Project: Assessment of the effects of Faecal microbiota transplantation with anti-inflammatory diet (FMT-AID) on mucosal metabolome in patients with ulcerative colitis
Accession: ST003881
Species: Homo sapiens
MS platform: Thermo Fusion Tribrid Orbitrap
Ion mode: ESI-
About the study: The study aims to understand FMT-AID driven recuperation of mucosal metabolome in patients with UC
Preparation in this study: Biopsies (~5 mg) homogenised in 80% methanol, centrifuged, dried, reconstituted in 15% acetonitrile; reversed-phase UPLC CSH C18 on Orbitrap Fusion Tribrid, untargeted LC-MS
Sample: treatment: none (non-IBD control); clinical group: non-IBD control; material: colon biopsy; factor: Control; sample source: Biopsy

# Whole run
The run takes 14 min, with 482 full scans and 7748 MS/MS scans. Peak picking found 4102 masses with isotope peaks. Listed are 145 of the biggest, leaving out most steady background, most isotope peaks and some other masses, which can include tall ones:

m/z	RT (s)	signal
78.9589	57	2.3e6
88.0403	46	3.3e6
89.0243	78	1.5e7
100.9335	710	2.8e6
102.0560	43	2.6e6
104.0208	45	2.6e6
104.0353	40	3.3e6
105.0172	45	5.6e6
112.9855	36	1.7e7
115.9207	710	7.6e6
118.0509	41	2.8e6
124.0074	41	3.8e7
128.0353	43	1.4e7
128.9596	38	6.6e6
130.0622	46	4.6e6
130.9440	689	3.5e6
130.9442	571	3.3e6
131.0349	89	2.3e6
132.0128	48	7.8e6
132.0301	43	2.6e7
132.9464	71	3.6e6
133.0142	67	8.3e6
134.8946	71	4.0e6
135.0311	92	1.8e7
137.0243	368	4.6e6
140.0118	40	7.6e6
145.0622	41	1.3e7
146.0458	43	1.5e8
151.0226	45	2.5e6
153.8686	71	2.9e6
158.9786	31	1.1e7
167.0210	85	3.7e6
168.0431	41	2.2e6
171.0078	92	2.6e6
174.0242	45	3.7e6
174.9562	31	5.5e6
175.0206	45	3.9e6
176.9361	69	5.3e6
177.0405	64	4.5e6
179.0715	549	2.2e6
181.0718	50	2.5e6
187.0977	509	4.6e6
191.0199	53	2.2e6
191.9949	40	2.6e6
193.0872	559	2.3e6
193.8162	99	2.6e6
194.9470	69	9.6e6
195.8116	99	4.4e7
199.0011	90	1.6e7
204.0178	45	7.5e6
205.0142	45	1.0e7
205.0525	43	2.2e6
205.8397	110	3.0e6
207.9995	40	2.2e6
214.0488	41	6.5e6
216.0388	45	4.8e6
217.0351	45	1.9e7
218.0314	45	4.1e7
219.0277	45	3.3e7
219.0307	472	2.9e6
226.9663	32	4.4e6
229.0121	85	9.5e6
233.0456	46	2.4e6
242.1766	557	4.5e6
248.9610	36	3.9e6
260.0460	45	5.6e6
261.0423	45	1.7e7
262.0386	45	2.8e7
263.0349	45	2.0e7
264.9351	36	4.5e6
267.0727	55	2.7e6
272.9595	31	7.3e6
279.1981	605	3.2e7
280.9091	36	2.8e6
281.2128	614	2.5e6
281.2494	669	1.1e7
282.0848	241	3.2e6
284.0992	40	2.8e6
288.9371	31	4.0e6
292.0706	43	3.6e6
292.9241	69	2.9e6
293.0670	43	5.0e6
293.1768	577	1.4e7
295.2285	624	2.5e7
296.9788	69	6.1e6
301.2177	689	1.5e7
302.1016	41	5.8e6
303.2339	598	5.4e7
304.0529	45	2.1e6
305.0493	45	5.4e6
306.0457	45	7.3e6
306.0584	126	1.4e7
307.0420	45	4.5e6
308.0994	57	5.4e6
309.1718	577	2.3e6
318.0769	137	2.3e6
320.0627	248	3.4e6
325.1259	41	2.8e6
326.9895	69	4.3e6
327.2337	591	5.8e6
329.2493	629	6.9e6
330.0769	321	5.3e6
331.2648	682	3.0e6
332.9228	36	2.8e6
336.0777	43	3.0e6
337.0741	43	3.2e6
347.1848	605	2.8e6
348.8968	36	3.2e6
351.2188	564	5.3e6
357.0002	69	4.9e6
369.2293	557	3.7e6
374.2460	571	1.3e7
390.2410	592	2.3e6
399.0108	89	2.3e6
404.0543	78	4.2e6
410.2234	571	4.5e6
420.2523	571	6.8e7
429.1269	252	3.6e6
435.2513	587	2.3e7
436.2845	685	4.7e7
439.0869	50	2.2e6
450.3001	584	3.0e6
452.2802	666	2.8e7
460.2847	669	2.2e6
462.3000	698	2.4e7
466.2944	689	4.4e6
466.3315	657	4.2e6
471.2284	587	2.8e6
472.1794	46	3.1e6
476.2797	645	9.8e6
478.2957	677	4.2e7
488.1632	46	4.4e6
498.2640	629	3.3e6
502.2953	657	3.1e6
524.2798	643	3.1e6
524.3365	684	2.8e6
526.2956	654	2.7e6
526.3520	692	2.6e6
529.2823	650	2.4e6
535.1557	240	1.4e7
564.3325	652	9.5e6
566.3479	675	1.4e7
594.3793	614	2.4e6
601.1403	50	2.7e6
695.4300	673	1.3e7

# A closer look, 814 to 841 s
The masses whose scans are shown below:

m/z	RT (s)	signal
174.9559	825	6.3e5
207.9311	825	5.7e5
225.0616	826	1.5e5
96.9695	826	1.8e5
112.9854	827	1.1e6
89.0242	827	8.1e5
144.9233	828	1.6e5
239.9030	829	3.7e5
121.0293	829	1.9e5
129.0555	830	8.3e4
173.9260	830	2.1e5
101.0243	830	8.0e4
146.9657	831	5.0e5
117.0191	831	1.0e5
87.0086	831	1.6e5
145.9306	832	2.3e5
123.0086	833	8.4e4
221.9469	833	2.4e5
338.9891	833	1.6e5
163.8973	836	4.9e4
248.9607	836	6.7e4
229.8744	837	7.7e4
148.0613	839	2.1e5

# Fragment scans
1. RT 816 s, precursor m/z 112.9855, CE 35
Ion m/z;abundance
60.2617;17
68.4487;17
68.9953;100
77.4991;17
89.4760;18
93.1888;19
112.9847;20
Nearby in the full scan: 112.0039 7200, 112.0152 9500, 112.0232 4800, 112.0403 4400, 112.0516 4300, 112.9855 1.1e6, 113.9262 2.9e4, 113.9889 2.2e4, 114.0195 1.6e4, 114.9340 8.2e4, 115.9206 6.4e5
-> C2F3O2-; most likely C2HF3O2 as [M-H]-. No structure assigned. This scan alone may not settle the call. (p = 0.91).
Annotated peaks:
- 112.9847: precursor
- 68.9953: CF3-
Ranked candidates for C2HF3O2 [M-H]-:
- Trifluoroacetic acid, O=C(O)C(F)(F)F 27%
- 2,2-difluoro-2-hydroxyacetyl fluoride, O=C(F)C(O)(F)F 8%
- something else 65%

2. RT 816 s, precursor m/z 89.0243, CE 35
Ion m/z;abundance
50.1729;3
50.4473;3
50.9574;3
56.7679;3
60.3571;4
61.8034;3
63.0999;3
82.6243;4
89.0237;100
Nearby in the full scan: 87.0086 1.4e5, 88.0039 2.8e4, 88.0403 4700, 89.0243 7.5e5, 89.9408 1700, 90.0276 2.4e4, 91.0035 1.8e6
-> Ion formula probably C3H5O3-. This scan alone may not settle the call.

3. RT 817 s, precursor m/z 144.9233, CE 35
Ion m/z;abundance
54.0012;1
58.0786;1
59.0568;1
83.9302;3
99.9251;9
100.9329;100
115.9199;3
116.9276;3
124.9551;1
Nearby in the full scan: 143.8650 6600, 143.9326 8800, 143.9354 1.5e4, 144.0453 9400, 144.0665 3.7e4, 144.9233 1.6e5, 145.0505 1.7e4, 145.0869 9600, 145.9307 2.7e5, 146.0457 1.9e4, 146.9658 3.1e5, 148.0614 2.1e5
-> Likely inorganic or metal-containing ion. (p = 0.80)

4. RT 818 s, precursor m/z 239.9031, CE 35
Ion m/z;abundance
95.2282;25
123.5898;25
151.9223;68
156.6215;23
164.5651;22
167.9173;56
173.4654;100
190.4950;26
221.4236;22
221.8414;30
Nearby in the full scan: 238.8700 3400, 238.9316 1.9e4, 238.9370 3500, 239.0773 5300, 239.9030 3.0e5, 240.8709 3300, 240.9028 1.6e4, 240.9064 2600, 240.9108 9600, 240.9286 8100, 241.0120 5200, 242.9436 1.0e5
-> Likely inorganic or metal-containing ion. This scan alone may not settle the call. (p = 0.78)

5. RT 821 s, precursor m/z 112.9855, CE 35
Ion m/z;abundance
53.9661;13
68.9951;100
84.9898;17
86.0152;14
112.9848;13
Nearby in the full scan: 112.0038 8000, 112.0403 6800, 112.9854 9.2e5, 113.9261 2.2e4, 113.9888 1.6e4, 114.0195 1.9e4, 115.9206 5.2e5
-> C2F3O2-; most likely C2HF3O2 as [M-H]-. No structure assigned. (p = 0.98). Class: Carboxylic acids and derivatives.
Annotated peaks:
- 112.9848: precursor
- 84.9898: CF3O-
- 68.9951: CF3-
Ranked candidates for C2HF3O2 [M-H]-:
- Trifluoroacetic acid, O=C(O)C(F)(F)F 16%
- 2,2-difluoro-2-hydroxyacetyl fluoride, O=C(F)C(O)(F)F 9%
- something else 75%

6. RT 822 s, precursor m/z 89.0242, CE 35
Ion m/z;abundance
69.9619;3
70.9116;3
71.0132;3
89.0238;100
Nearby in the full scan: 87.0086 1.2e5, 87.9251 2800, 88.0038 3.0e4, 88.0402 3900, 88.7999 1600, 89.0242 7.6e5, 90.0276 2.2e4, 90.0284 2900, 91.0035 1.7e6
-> Ion formula probably C3H5O3-.

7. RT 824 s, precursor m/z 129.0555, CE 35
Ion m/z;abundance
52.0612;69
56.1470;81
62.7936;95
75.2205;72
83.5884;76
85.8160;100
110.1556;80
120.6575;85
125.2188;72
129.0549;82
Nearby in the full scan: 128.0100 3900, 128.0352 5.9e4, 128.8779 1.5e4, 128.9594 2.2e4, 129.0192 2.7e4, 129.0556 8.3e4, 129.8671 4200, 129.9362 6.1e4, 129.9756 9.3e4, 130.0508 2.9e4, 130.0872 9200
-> Ion formula probably C6H9O3-. This scan alone may not settle the call. Much of the strong signal is not assigned to this ion.

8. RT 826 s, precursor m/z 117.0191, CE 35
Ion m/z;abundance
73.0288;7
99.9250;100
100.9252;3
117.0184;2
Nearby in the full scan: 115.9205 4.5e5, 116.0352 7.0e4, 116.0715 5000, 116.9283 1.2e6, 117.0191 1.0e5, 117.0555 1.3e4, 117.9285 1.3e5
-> C4H5O4-; most likely C4H6O4 as [M-H]-. No structure assigned. The spectrum may be mixed.

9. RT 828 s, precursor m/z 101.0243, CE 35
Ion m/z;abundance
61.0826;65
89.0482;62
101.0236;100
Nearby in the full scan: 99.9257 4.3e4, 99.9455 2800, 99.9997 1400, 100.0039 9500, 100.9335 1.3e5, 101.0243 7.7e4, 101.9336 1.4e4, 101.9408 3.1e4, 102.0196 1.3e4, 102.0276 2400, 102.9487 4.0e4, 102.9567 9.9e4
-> Ion formula C4H5O3-; adduct and structure open. This scan alone may not settle the call. The spectrum may be mixed.

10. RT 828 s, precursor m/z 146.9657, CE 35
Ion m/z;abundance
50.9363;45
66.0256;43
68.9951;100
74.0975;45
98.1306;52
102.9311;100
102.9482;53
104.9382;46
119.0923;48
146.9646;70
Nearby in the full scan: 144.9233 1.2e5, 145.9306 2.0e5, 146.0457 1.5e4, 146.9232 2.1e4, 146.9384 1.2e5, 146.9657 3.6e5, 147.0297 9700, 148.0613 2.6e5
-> Likely inorganic or metal-containing ion. This scan alone may not settle the call. (p = 0.75)

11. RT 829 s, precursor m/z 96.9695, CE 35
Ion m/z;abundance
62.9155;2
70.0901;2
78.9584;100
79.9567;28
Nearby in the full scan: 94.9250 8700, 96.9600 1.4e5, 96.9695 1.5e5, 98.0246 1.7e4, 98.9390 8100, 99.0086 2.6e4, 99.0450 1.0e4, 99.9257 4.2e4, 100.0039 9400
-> Ion formula H2O4P-; adduct and structure open. May be an in-source fragment. (p = 0.91).
Annotated peaks:
- 78.9584: O3P-

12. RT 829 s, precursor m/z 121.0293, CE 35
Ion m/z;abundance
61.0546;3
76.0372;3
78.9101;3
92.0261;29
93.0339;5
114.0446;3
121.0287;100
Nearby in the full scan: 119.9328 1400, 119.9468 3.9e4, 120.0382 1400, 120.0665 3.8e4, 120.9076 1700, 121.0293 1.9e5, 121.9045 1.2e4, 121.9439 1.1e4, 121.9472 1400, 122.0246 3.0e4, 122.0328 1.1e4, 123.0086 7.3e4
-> Tentatively 4-hydroxybenzaldehyde, O=Cc1ccc(O)cc1 (C7H6O2, [M-H]-). (p = 0.53). Class: Organooxygen compounds.
Annotated peaks:
- 121.0287: precursor
- 93.0339: C6H5O-
- 92.0261: C6H4O-•
Ranked candidates for C7H6O2 [M-H]-:
- 4-hydroxybenzaldehyde, O=Cc1ccc(O)cc1 53%
- 3-Hydroxybenzaldehyde, O=Cc1cccc(O)c1 7%
- 2-Hydroxybenzaldehyde, O=Cc1ccccc1O 4%
- something else 36%

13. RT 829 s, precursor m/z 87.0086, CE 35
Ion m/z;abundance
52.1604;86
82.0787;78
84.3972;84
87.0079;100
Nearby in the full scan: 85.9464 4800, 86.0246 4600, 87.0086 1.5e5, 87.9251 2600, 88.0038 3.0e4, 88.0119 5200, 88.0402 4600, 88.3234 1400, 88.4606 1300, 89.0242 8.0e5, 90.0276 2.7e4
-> Ion formula C3H3O3-; adduct and structure open. May be an in-source fragment. Much of the strong signal is not assigned to this ion.

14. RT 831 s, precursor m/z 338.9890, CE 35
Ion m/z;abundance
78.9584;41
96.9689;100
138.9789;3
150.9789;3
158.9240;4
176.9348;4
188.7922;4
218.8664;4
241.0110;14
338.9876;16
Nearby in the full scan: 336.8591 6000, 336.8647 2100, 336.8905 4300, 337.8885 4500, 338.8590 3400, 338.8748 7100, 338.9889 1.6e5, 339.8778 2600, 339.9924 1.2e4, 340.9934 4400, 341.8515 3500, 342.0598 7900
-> C6H13O12P2-; most likely C6H14O12P2 as [M-H]-. No structure assigned. (p = 0.99). Class: Organooxygen compounds.
Annotated peaks:
- 338.9876: precursor
- 241.0110: C6H10O8P-
- 96.9689: H2O4P-
- 78.9584: O3P-

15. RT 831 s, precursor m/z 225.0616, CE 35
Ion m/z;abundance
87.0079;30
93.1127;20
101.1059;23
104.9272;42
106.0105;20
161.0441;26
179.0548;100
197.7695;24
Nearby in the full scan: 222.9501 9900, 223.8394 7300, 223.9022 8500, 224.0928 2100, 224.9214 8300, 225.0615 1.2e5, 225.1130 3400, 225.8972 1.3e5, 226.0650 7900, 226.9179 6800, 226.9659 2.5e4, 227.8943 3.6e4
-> Ion formula C7H13O8-; adduct and structure open. (p = 1.00).
Annotated peaks:
- 179.0548: C6H11O6-
- 161.0441: C6H9O5-
- 87.0079: C3H3O3-

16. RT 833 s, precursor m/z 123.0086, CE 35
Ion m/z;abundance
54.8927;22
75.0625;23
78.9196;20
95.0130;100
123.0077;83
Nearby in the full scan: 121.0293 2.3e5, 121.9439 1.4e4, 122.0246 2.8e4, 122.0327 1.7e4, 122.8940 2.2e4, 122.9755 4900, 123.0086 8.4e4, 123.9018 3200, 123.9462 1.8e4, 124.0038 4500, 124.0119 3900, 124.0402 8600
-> Ion formula probably C6H3O3-. (p = 0.54).
Annotated peaks:
- 123.0077: precursor
- 95.0130: C5H3O2-
Ranked candidates for C6H4O3 [M-H]-:
- Hydroxy-1,4-benzoquinone, O=C1C=CC(=O)C(O)=C1 34%
- something else 66%

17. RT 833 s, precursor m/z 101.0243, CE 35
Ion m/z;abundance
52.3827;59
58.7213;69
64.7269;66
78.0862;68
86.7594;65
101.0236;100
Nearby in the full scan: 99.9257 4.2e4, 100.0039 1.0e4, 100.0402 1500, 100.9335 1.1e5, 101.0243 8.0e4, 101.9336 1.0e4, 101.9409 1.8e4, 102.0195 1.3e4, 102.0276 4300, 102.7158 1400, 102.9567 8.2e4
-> Ion formula C4H5O3-; adduct and structure open. This scan alone may not settle the call. Much of the strong signal is not assigned to this ion. The spectrum may be mixed.

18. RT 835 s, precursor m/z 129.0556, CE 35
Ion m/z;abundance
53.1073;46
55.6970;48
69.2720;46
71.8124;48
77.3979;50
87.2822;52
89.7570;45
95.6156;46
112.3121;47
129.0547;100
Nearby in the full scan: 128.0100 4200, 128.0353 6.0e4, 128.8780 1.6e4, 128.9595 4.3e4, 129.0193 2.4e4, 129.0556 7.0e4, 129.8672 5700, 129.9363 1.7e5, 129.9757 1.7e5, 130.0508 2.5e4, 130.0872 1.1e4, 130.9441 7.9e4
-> Ion formula probably C6H9O3-. This scan alone may not settle the call. Much of the strong signal is not assigned to this ion. The spectrum may be mixed.

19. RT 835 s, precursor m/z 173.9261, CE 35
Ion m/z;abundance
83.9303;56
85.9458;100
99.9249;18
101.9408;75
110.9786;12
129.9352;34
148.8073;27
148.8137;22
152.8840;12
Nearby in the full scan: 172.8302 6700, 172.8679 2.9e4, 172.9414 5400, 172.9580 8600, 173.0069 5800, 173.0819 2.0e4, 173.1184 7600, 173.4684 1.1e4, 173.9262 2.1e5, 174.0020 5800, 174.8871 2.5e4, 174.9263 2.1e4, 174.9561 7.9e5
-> Likely inorganic or metal-containing ion. (p = 0.80)

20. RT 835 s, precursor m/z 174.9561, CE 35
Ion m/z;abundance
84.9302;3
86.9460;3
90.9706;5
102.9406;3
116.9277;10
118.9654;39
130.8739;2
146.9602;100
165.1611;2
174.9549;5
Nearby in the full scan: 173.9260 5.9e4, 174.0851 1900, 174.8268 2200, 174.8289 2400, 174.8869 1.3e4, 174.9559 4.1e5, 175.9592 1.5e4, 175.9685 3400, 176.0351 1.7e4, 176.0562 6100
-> Probably not a sample metabolite as such: calcium adduct ion, CaC3H3O6-. (p = 0.89)

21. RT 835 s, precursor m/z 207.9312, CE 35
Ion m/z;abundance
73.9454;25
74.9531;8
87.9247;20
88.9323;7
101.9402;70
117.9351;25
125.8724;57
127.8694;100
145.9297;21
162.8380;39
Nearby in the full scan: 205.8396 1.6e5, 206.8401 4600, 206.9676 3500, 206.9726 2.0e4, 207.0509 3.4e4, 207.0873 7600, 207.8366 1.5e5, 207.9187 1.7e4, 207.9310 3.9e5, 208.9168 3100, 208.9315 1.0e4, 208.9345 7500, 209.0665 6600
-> Likely inorganic or metal-containing ion. (p = 0.80)

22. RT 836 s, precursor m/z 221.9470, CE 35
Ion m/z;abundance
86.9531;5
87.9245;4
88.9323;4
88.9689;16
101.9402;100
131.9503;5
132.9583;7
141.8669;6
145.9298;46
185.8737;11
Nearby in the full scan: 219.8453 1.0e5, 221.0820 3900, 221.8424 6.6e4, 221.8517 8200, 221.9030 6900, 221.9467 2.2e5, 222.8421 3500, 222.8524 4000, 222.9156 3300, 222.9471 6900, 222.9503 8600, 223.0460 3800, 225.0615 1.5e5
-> Likely inorganic or metal-containing ion. (p = 0.80)

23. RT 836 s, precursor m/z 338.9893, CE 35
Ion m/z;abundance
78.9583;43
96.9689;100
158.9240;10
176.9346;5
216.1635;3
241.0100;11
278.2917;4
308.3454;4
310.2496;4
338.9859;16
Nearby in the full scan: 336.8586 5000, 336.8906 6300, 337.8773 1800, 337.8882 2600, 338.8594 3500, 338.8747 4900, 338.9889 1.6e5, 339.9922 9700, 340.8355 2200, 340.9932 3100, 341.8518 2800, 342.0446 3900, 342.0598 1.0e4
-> C6H13O12P2-; most likely C6H14O12P2 as [M-H]-. No structure assigned. (p = 0.99). Class: Organooxygen compounds.
Annotated peaks:
- 338.9859: precursor
- 241.0100: C6H10O8P-
- 96.9689: H2O4P-
- 78.9583: O3P-

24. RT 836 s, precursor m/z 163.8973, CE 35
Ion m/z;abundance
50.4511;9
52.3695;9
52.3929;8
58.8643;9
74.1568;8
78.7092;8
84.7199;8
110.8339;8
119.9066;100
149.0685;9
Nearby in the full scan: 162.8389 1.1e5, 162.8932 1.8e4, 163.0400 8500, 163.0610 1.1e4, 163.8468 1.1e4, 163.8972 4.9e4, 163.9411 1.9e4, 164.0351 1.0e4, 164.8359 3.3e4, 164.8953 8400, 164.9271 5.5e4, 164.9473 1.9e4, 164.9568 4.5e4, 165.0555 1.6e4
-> Likely inorganic or metal-containing ion. This scan alone may not settle the call. (p = 0.78) The spectrum may be mixed.

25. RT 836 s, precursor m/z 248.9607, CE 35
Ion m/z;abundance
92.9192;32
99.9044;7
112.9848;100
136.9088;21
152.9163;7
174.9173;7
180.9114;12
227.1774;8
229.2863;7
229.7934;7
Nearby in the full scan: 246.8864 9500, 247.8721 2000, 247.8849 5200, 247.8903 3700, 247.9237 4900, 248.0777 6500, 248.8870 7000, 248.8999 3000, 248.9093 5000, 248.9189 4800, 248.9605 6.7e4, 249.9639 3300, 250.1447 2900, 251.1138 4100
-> Likely inorganic or metal-containing ion. This scan alone may not settle the call. (p = 0.78)

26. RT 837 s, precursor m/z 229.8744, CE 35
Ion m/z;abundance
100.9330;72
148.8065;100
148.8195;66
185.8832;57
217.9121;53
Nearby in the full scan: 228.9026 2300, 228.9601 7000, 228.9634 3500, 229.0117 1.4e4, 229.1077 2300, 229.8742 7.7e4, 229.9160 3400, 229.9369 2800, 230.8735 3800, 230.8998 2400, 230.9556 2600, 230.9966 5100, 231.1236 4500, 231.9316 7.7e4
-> Likely inorganic or metal-containing ion. (p = 0.80)

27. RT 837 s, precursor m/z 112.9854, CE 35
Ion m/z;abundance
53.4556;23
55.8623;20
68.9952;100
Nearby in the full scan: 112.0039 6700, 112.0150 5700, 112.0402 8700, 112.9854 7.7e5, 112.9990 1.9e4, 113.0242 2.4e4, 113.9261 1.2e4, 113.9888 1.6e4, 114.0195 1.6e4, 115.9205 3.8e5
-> C2F3O2-; most likely C2HF3O2 as [M-H]-. No structure assigned. This scan alone may not settle the call. (p = 0.91).
Annotated peaks:
- 68.9952: CF3-
Ranked candidates for C2HF3O2 [M-H]-:
- Trifluoroacetic acid, O=C(O)C(F)(F)F 43%
- 2,2-difluoro-2-hydroxyacetyl fluoride, O=C(F)C(O)(F)F 6%
- something else 51%

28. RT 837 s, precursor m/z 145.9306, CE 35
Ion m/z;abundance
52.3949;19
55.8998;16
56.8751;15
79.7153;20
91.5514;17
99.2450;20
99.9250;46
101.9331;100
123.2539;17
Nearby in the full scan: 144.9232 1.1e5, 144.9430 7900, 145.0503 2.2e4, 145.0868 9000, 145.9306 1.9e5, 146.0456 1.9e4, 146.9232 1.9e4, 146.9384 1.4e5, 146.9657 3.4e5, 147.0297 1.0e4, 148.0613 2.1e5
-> Likely inorganic or metal-containing ion. This scan alone may not settle the call. (p = 0.78)

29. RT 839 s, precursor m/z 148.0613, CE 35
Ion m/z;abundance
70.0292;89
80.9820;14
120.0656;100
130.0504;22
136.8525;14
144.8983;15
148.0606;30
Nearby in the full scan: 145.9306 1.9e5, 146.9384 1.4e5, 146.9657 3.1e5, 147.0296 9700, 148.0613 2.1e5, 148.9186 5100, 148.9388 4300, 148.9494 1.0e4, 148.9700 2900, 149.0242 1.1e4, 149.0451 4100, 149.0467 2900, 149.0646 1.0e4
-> Ion formula probably C5H10NO4-. (p = 0.78).
Annotated peaks:
- 148.0606: precursor
- 130.0504: C5H8NO3-
- 120.0656: C4H10NO3-
- 70.0292: C3H4NO-
Ranked candidates for C5H11NO4 [M-H]-:
- N-[1,3-dihydroxy-2-(hydroxymethyl)propan-2-yl]formamide, O=CNC(CO)(CO)CO 24%
- N-(2,3,4-trihydroxybutyl)formamide, O=CNCC(O)C(O)CO 10%
- N-(1,3,4-trihydroxybutan-2-yl)formamide, O=CNC(CO)C(O)CO 4%
- something else 62%

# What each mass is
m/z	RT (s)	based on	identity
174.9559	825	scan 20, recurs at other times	probably a calcium adduct ion (perhaps background, or a peak's tail)
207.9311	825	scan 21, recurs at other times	probably an inorganic or metal-containing ion (perhaps background, or a peak's tail)
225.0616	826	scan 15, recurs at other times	C7H13O8- (perhaps background, or a peak's tail)
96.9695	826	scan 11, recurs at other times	probably H2O4P- (perhaps background, or a peak's tail)
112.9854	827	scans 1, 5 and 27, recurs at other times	probably C2HF3O2 [M-H]- (perhaps background, or a peak's tail)
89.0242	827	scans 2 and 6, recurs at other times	tentatively C3H5O3- (perhaps background, or a peak's tail)
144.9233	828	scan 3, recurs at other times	probably an inorganic or metal-containing ion (perhaps background, or a peak's tail)
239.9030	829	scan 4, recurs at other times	probably an inorganic or metal-containing ion (perhaps background, or a peak's tail)
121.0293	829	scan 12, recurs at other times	tentatively 4-hydroxybenzaldehyde, C7H6O2 [M-H]- (perhaps background, or a peak's tail)
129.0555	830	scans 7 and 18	tentatively C6H9O3- (the spectrum may be mixed)
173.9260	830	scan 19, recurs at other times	probably an inorganic or metal-containing ion (perhaps background, or a peak's tail)
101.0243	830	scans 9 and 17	probably C4H5O3- (the spectrum may be mixed)
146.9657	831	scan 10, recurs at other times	probably an inorganic or metal-containing ion (perhaps background, or a peak's tail)
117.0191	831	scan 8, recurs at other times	probably C4H6O4 [M-H]- (the spectrum may be mixed) (perhaps background, or a peak's tail)
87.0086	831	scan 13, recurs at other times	probably C3H3O3- (the spectrum may be mixed) (perhaps background, or a peak's tail)
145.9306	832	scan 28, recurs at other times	probably an inorganic or metal-containing ion (perhaps background, or a peak's tail)
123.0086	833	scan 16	tentatively C6H3O3-
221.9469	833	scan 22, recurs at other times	probably an inorganic or metal-containing ion (perhaps background, or a peak's tail)
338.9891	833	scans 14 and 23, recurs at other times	probably C6H14O12P2 [M-H]- (perhaps background, or a peak's tail)
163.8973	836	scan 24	probably an inorganic or metal-containing ion
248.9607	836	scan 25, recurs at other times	probably an inorganic or metal-containing ion (perhaps background, or a peak's tail)
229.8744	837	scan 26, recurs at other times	probably an inorganic or metal-containing ion (perhaps background, or a peak's tail)
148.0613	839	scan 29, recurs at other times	tentatively C5H10NO4- (perhaps background, or a peak's tail)